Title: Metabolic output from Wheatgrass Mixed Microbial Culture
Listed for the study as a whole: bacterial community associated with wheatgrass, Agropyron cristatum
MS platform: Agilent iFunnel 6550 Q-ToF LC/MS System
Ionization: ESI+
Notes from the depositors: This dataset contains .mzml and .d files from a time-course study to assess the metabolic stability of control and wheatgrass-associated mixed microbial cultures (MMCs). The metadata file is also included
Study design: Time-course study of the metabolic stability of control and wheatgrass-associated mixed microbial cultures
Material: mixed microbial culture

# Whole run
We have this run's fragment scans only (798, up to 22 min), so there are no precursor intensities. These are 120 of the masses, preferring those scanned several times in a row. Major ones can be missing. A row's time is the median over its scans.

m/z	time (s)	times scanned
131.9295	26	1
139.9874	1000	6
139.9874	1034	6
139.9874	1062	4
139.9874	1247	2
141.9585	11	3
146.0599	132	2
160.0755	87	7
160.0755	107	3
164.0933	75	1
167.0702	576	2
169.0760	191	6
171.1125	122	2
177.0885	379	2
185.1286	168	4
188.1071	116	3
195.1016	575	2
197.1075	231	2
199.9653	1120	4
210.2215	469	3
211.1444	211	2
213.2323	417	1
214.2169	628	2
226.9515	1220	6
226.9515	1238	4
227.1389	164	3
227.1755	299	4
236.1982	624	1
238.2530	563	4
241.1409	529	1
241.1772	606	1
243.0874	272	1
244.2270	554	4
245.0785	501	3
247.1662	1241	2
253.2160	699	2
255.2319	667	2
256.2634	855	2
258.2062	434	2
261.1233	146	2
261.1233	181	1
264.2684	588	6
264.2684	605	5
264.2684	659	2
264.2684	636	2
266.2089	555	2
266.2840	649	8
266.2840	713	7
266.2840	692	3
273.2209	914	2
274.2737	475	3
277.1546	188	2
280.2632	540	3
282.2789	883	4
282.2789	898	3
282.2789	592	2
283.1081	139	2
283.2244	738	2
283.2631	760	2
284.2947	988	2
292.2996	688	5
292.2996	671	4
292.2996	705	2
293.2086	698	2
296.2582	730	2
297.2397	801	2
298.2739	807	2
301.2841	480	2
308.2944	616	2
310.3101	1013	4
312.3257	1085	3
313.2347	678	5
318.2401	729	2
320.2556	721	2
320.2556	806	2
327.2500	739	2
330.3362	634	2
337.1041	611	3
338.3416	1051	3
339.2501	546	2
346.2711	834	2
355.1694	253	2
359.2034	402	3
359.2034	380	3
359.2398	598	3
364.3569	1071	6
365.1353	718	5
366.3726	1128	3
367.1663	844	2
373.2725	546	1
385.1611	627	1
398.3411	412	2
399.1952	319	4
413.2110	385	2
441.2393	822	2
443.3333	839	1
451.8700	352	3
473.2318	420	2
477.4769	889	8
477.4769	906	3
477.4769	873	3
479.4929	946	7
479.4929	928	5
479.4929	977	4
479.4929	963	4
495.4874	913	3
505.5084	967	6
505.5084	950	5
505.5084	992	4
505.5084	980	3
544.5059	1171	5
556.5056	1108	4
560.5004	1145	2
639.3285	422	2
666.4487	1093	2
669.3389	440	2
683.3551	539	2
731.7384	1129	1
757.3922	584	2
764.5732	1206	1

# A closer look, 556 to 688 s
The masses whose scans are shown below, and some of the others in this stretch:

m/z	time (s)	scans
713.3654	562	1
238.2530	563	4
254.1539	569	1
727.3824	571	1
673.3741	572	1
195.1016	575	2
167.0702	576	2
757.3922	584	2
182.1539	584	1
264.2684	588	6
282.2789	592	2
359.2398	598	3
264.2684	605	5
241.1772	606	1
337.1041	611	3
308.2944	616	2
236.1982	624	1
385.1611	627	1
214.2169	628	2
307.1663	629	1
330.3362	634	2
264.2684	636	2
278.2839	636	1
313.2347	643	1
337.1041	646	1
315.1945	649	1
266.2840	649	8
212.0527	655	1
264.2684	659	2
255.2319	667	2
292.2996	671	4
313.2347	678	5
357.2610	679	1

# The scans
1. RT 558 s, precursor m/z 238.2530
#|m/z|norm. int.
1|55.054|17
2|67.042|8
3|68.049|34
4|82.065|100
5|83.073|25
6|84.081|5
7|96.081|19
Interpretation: The ion is C16H32N+.
Fragment ions:
96.081 C6H10N+
84.081 C5H10N+
82.065 C5H8N+
68.049 C4H6N+
55.054 C4H7+

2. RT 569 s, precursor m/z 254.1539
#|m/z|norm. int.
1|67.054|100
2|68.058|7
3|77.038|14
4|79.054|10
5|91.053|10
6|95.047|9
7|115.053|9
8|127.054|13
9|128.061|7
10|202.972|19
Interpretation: Tentative composition C17H20NO+.
Fragment ions:
127.054 C10H7+
115.053 C9H7+
79.054 C6H7+
77.038 C6H5+
67.054 C5H7+

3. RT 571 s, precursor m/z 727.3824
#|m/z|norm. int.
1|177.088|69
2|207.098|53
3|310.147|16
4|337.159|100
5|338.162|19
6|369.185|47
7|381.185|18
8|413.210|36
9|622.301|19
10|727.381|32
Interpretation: Tentative composition C27H52N12NaO10+.
Candidates for C27H52N12O10 [M+Na]+, with the chance of each:
COCN(COC)c1nc(N(COC)COC)nc(N(COC)CN(COC)c2nc(N(COC)COC)nc(N(COC)COC)n2)n1, p=46%
not listed, p=54%
Fragment ions:
727.381 C27H52N12NaO10+ (precursor)
622.301 C23H41N11NaO8+

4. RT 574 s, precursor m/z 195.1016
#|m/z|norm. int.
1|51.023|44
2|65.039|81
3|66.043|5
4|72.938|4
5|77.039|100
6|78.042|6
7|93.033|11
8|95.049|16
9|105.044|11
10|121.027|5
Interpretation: Likely formula C11H14O3 ([M+H]+, ion C11H15O3+). Likely class: Benzene and substituted derivatives.
Candidates for C11H14O3 [M+H]+, with the chance of each:
Butyl paraben, CCCCOC(=O)c1ccc(O)cc1, p=36%
Ethyl 4-ethoxybenzoate, CCOC(=O)c1ccc(OCC)cc1, p=18%
4-Butoxybenzoic acid, CCCCOc1ccc(C(=O)O)cc1, p=9%
not listed, p=37%
Fragment ions:
95.049 C6H7O+
93.033 C6H5O+
77.039 C6H5+
65.039 C5H5+
51.023 C4H3+

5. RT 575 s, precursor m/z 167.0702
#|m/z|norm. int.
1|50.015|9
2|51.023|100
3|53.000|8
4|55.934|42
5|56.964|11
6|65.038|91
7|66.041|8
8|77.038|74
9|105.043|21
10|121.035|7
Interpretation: Likely formula C9H10O3 ([M+H]+, ion C9H11O3+).
Fragment ions:
77.038 C6H5+ (C3H6O3 lost)
65.038 C5H5+
51.023 C4H3+

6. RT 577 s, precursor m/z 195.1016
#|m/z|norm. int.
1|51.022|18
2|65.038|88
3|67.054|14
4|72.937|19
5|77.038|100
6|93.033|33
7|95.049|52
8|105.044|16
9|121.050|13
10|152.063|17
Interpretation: Likely formula C11H14O3 ([M+H]+, ion C11H15O3+). A better scan would help confirm this.
Candidates for C11H14O3 [M+H]+, with the chance of each:
Ethyl 4-ethoxybenzoate, CCOC(=O)c1ccc(OCC)cc1, p=13%
Anisyl propionate, CCC(=O)OCc1ccc(OC)cc1, p=8%
not listed, p=79%
Fragment ions:
95.049 C6H7O+
93.033 C6H5O+
77.038 C6H5+
67.054 C5H7+
65.038 C5H5+

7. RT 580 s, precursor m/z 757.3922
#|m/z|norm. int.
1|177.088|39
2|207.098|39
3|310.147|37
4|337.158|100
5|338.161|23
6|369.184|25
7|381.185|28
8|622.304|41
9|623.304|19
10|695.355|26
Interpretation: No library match. No formula scored well.

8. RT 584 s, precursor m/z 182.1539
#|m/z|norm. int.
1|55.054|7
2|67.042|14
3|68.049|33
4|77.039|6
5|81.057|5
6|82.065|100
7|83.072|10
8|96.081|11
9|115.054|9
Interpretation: Likely formula C11H19NO ([M+H]+, ion C11H20NO+).
Fragment ions:
96.081 C6H10N+ (C5H10O lost)
82.065 C5H8N+
77.039 C6H5+
68.049 C4H6N+
55.054 C4H7+

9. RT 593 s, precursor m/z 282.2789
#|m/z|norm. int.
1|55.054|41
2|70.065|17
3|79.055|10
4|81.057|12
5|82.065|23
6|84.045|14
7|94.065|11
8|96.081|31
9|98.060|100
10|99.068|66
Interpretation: Likely formula C18H35NO ([M+H]+, ion C18H36NO+).
Fragment ions:
98.060 C5H8NO+
96.081 C6H10N+
94.065 C6H8N+
84.045 C4H6NO+
82.065 C5H8N+
79.055 C6H7+
70.065 C4H8N+
55.054 C4H7+

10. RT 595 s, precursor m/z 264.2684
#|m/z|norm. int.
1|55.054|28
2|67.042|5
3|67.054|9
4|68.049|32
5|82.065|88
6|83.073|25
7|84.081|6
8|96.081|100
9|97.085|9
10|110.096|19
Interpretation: Elutes with scan 9, and together they fit one molecule, C18H35NO, as [M+H]+ there and [M+H-H2O]+ here. So this ion is probably C18H34N+.
Fragment ions:
110.096 C7H12N+
96.081 C6H10N+
84.081 C5H10N+
82.065 C5H8N+
68.049 C4H6N+
67.054 C5H7+
55.054 C4H7+

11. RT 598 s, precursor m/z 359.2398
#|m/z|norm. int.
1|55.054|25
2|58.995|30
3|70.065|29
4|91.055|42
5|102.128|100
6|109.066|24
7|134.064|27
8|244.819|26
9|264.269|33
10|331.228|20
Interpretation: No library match. No formula scored well. Low-mass fragments fit 102.128 C6H16N+, 91.055 C7H7+, 70.065 C4H8N+, 55.054 C4H7+. Commonly read as 91.055 (benzyl or tropylium), 70.065 (proline immonium), though other structures fit.

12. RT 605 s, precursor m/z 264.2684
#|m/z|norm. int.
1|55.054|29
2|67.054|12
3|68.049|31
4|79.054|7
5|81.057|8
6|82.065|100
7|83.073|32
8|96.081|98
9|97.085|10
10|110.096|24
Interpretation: Likely formula C18H33N ([M+H]+, ion C18H34N+).
Fragment ions:
110.096 C7H12N+
96.081 C6H10N+
82.065 C5H8N+
79.054 C6H7+
68.049 C4H6N+
67.054 C5H7+
55.054 C4H7+

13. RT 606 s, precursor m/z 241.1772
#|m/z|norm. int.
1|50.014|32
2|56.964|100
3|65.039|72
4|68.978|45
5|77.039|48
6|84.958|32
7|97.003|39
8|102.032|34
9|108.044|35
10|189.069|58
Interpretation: Tentative composition C12H26NaO3+. Some main peaks are unassigned, so the spectrum may be mixed.

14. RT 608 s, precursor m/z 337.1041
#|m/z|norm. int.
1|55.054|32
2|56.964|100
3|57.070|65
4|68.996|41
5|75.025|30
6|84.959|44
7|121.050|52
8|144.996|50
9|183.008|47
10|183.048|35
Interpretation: Tentative composition C18H18NaO5+. Some main peaks are unassigned, so the spectrum may be mixed.

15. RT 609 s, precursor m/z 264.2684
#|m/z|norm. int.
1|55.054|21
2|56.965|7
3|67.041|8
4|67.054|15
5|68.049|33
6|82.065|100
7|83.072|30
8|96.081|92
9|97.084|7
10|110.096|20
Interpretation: Likely formula C18H33N ([M+H]+, ion C18H34N+).
Fragment ions:
110.096 C7H12N+
96.081 C6H10N+
82.065 C5H8N+
68.049 C4H6N+
67.054 C5H7+
55.054 C4H7+

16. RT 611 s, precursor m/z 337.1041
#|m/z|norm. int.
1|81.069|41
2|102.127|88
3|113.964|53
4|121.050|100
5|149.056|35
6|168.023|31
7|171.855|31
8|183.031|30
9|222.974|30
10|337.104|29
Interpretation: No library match. No formula scored well. Low-mass fragments fit 102.127 C6H16N+.

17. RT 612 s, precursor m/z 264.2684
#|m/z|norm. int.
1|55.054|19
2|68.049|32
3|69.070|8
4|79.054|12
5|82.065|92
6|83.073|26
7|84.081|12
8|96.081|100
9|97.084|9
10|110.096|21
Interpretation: Likely formula C18H33N ([M+H]+, ion C18H34N+).
Fragment ions:
110.096 C7H12N+
96.081 C6H10N+
84.081 C5H10N+
82.065 C5H8N+
79.054 C6H7+
69.070 C5H9+
68.049 C4H6N+
55.054 C4H7+

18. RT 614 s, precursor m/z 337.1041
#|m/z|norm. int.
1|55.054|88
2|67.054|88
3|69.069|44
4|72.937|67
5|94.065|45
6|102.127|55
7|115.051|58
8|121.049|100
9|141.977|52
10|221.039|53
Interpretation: Tentative composition C18H18NaO5+. Some main peaks are unassigned, so the spectrum may be mixed.

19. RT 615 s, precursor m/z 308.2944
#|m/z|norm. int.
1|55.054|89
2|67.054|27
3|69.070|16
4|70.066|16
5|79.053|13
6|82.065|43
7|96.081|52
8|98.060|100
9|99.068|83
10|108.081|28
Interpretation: Likely formula C20H37NO ([M+H]+, ion C20H38NO+).
Fragment ions:
108.081 C7H10N+
98.060 C5H8NO+
96.081 C6H10N+
82.065 C5H8N+
79.053 C6H7+
70.066 C4H8N+
69.070 C5H9+
67.054 C5H7+
55.054 C4H7+

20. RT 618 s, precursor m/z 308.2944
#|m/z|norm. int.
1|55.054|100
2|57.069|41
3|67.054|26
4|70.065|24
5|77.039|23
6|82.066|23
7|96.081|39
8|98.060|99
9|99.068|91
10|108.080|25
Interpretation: Likely formula C20H37NO ([M+H]+, ion C20H38NO+).
Fragment ions:
108.080 C7H10N+
98.060 C5H8NO+
96.081 C6H10N+
82.066 C5H8N+
77.039 C6H5+
70.065 C4H8N+
67.054 C5H7+
57.069 C4H9+
55.054 C4H7+

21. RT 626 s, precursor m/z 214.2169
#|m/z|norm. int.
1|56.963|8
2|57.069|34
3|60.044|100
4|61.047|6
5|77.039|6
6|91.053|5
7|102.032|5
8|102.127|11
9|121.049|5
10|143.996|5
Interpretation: Likely formula C13H27NO ([M+H]+, ion C13H28NO+).
Candidates for C13H27NO [M+H]+, with the chance of each:
N-(9-methyldecyl)acetamide, CC(=O)NCCCCCCCCC(C)C, p=5%
N-undecylacetamide, CCCCCCCCCCCNC(C)=O (in silico), p=5%
not listed, p=90%
Fragment ions:
102.127 C6H16N+
60.044 C2H6NO+
57.069 C4H9+

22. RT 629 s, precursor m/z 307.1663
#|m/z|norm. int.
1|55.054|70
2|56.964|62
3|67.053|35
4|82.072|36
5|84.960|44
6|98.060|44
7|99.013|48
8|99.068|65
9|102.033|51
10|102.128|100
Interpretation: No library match. No formula scored well. Low-mass fragments fit 102.128 C6H16N+, 98.060 C5H8NO+, 67.053 C5H7+, 55.054 C4H7+.

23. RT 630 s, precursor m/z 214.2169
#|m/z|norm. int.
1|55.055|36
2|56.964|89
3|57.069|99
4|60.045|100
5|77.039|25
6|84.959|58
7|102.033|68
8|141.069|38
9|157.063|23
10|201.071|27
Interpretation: Tentative composition C13H28NO+. Some main peaks are unassigned, so the spectrum may be mixed.

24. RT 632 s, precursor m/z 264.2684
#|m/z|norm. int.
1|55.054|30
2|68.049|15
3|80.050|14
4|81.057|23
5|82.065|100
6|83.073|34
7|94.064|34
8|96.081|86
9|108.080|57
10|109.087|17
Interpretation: Likely formula C18H33N ([M+H]+, ion C18H34N+).
Fragment ions:
108.080 C7H10N+
96.081 C6H10N+
94.064 C6H8N+
82.065 C5H8N+
80.050 C5H6N+
68.049 C4H6N+
55.054 C4H7+

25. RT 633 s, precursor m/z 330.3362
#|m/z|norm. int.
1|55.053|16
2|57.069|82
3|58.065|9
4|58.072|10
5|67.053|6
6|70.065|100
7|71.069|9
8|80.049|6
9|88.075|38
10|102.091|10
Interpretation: The ion is C20H44NO2+.
Fragment ions:
67.053 C5H7+
57.069 C4H9+
55.053 C4H7+

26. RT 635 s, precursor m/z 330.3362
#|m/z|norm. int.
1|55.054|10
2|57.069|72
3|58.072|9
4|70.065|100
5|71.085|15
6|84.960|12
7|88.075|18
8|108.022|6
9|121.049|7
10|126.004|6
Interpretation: The ion is C20H44NO2+.
Fragment ions:
71.085 C5H11+
57.069 C4H9+
55.054 C4H7+

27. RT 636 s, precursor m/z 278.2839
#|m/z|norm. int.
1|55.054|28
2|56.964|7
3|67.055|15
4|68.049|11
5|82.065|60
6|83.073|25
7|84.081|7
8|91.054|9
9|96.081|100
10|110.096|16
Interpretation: Likely formula C19H35N ([M+H]+, ion C19H36N+). Likely class: Pyrrolines.
Candidates for C19H35N [M+H]+, with the chance of each:
CCCCCCC=CCCCCCCC1CCN=C1C (in silico), p=16%
not listed, p=84%
Fragment ions:
110.096 C7H12N+
96.081 C6H10N+
91.054 C7H7+
84.081 C5H10N+
82.065 C5H8N+
68.049 C4H6N+
67.055 C5H7+
55.054 C4H7+

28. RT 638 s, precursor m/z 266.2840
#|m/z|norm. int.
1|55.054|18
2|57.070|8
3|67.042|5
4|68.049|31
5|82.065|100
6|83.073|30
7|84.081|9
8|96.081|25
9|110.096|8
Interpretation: Tentative composition C18H36N+.
Fragment ions:
110.096 C7H12N+
96.081 C6H10N+
84.081 C5H10N+
82.065 C5H8N+
68.049 C4H6N+
57.070 C4H9+
55.054 C4H7+

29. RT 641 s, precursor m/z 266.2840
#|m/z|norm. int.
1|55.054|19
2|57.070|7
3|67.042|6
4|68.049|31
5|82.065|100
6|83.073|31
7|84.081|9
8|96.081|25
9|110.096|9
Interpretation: Tentatively 5-methyl-4-tridecyl-3,4-dihydro-2H-pyrrole, CCCCCCCCCCCCCC1CCN=C1C or a related isomer (C18H35N, [M+H]+).
Fragment ions:
110.096 C7H12N+
96.081 C6H10N+
84.081 C5H10N+
82.065 C5H8N+
68.049 C4H6N+
57.070 C4H9+
55.054 C4H7+

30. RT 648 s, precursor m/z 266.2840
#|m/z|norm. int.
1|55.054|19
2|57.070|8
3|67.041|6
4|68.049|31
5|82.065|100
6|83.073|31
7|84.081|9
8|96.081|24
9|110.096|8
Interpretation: Tentatively 5-methyl-4-tridecyl-3,4-dihydro-2H-pyrrole, CCCCCCCCCCCCCC1CCN=C1C or a related isomer (C18H35N, [M+H]+).
Fragment ions:
110.096 C7H12N+
96.081 C6H10N+
84.081 C5H10N+
82.065 C5H8N+
68.049 C4H6N+
57.070 C4H9+
55.054 C4H7+

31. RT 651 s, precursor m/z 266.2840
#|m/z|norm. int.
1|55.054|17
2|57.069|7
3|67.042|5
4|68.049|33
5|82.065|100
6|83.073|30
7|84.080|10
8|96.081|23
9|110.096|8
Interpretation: Tentatively 5-methyl-4-tridecyl-3,4-dihydro-2H-pyrrole, CCCCCCCCCCCCCC1CCN=C1C or a related isomer (C18H35N, [M+H]+).
Fragment ions:
110.096 C7H12N+
96.081 C6H10N+
84.080 C5H10N+
82.065 C5H8N+
68.049 C4H6N+
57.069 C4H9+
55.054 C4H7+

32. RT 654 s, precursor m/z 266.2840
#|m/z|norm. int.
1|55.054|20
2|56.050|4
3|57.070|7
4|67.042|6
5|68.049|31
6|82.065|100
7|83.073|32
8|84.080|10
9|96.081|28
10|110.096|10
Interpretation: Tentative composition C18H36N+.
Fragment ions:
110.096 C7H12N+
96.081 C6H10N+
84.080 C5H10N+
82.065 C5H8N+
68.049 C4H6N+
57.070 C4H9+
56.050 C3H6N+
55.054 C4H7+

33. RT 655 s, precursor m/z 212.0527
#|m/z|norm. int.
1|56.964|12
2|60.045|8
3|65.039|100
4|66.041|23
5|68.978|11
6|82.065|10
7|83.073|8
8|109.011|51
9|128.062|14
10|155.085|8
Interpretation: Tentative composition C13H10NS+. This spectrum alone may not be enough to confirm it.
Fragment ions:
128.062 C10H8+•
109.011 C6H5S+
65.039 C5H5+

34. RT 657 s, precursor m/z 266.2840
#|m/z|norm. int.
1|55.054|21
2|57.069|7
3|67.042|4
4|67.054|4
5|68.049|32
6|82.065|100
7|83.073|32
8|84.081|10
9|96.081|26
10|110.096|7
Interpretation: Tentatively 5-methyl-4-tridecyl-3,4-dihydro-2H-pyrrole, CCCCCCCCCCCCCC1CCN=C1C or a related isomer (C18H35N, [M+H]+).
Fragment ions:
110.096 C7H12N+
96.081 C6H10N+
84.081 C5H10N+
82.065 C5H8N+
68.049 C4H6N+
67.054 C5H7+
57.069 C4H9+
55.054 C4H7+

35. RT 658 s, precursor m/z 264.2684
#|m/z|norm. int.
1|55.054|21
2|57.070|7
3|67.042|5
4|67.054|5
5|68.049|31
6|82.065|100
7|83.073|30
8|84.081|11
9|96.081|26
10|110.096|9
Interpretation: The ion is C18H34N+.
Fragment ions:
110.096 C7H12N+
96.081 C6H10N+
84.081 C5H10N+
82.065 C5H8N+
68.049 C4H6N+
67.054 C5H7+
57.070 C4H9+
55.054 C4H7+

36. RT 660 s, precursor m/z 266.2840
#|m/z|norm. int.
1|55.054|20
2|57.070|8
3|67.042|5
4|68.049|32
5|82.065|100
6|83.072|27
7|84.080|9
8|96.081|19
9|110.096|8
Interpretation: Tentatively 5-methyl-4-tridecyl-3,4-dihydro-2H-pyrrole, CCCCCCCCCCCCCC1CCN=C1C or a related isomer (C18H35N, [M+H]+).
Fragment ions:
110.096 C7H12N+
96.081 C6H10N+
84.080 C5H10N+
82.065 C5H8N+
68.049 C4H6N+
57.070 C4H9+
55.054 C4H7+

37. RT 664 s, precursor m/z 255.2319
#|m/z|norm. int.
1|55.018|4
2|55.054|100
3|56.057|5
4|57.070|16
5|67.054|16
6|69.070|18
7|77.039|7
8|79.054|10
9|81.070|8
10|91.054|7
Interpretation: Likely formula C16H30O2 ([M+H]+, ion C16H31O2+). Likely class: Fatty Acyls.
Fragment ions:
91.054 C7H7+
81.070 C6H9+
79.054 C6H7+
77.039 C6H5+
69.070 C5H9+
67.054 C5H7+
57.070 C4H9+
55.054 C4H7+
55.018 C3H3O+

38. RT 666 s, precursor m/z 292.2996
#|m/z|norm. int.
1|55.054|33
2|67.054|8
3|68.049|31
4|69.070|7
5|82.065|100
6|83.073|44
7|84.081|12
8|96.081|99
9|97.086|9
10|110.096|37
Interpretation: Likely formula C20H37N ([M+H]+, ion C20H38N+).
Candidates for C20H37N [M+H]+, with the chance of each:
CCCCCCC=CCCCCCCCC1CCN=C1C (in silico), p=10%
not listed, p=90%
Fragment ions:
110.096 C7H12N+
96.081 C6H10N+
84.081 C5H10N+
82.065 C5H8N+
69.070 C5H9+
68.049 C4H6N+
67.054 C5H7+
55.054 C4H7+

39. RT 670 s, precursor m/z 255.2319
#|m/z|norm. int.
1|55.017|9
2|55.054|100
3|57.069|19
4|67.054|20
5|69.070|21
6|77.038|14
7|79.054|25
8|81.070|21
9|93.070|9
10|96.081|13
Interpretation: Likely formula C16H30O2 ([M+H]+, ion C16H31O2+). Likely class: Fatty Acyls.
Fragment ions:
93.070 C7H9+
81.070 C6H9+
79.054 C6H7+
77.038 C6H5+
69.070 C5H9+
67.054 C5H7+
57.069 C4H9+
55.054 C4H7+
55.017 C3H3O+

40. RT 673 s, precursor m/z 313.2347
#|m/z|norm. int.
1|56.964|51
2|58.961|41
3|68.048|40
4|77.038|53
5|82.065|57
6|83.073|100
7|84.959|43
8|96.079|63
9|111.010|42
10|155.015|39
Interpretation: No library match. No formula scored well. Low-mass fragments fit 82.065 C5H8N+, 77.038 C6H5+.

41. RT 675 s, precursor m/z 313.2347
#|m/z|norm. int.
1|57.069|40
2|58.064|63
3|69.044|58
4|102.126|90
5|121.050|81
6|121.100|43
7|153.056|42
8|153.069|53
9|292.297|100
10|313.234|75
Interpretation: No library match. No formula scored well. Low-mass fragments fit 69.044 C3H5N2+.

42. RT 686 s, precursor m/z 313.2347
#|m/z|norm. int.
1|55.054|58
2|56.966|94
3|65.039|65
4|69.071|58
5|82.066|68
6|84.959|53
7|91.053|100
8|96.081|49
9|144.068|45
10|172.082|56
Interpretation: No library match. No formula scored well. Low-mass fragments fit 96.081 C6H10N+, 91.053 C7H7+, 82.066 C5H8N+, 65.039 C5H5+, 55.054 C4H7+. Commonly read as 91.053 (benzyl or tropylium), though other structures fit.

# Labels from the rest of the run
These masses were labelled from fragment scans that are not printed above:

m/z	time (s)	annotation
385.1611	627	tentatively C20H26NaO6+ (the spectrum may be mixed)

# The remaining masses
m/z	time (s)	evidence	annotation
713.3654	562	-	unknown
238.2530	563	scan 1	C16H32N+
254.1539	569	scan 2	tentatively C17H20NO+
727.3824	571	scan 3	tentatively C27H52N12NaO10+
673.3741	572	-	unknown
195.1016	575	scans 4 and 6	probably C11H14O3 [M+H]+
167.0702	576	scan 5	probably C9H10O3 [M+H]+
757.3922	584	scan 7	unknown
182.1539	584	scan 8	probably C11H19NO [M+H]+
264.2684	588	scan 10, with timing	probably [M+H-H2O]+ of the molecule that gives 282.2789 (C18H35NO)
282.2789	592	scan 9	probably C18H35NO [M+H]+
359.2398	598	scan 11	unknown
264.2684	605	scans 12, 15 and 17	probably C18H33N [M+H]+
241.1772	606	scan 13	tentatively C12H26NaO3+ (the spectrum may be mixed)
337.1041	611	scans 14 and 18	tentatively C18H18NaO5+ (the spectrum may be mixed)
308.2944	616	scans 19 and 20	probably C20H37NO [M+H]+
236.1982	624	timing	probably [M+Na]+ of the molecule that gives 214.2169 (C13H27NO)
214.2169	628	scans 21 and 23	probably C13H27NO [M+H]+
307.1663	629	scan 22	unknown
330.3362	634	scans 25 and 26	C20H44NO2+
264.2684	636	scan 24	probably C18H33N [M+H]+
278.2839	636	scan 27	probably C19H35N [M+H]+
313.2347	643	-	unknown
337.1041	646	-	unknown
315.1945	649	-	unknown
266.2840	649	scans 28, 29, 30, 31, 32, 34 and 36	tentatively 5-methyl-4-tridecyl-3,4-dihydro-2H-pyrrole or an isomer, C18H35N [M+H]+
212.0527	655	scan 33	tentatively C13H10NS+
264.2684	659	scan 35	C18H34N+
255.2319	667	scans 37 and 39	probably C16H30O2 [M+H]+
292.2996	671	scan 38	probably C20H37N [M+H]+
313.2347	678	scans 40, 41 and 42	unknown
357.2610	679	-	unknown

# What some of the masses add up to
- At 592 s, 2 masses probably come from one molecule, C18H35NO: 282.2789 [M+H]+ and 264.2684 [M+H-H2O]+.
- At 628 s, 2 masses probably come from one molecule, C13H27NO: 214.2169 [M+H]+ and 236.1982 [M+Na]+.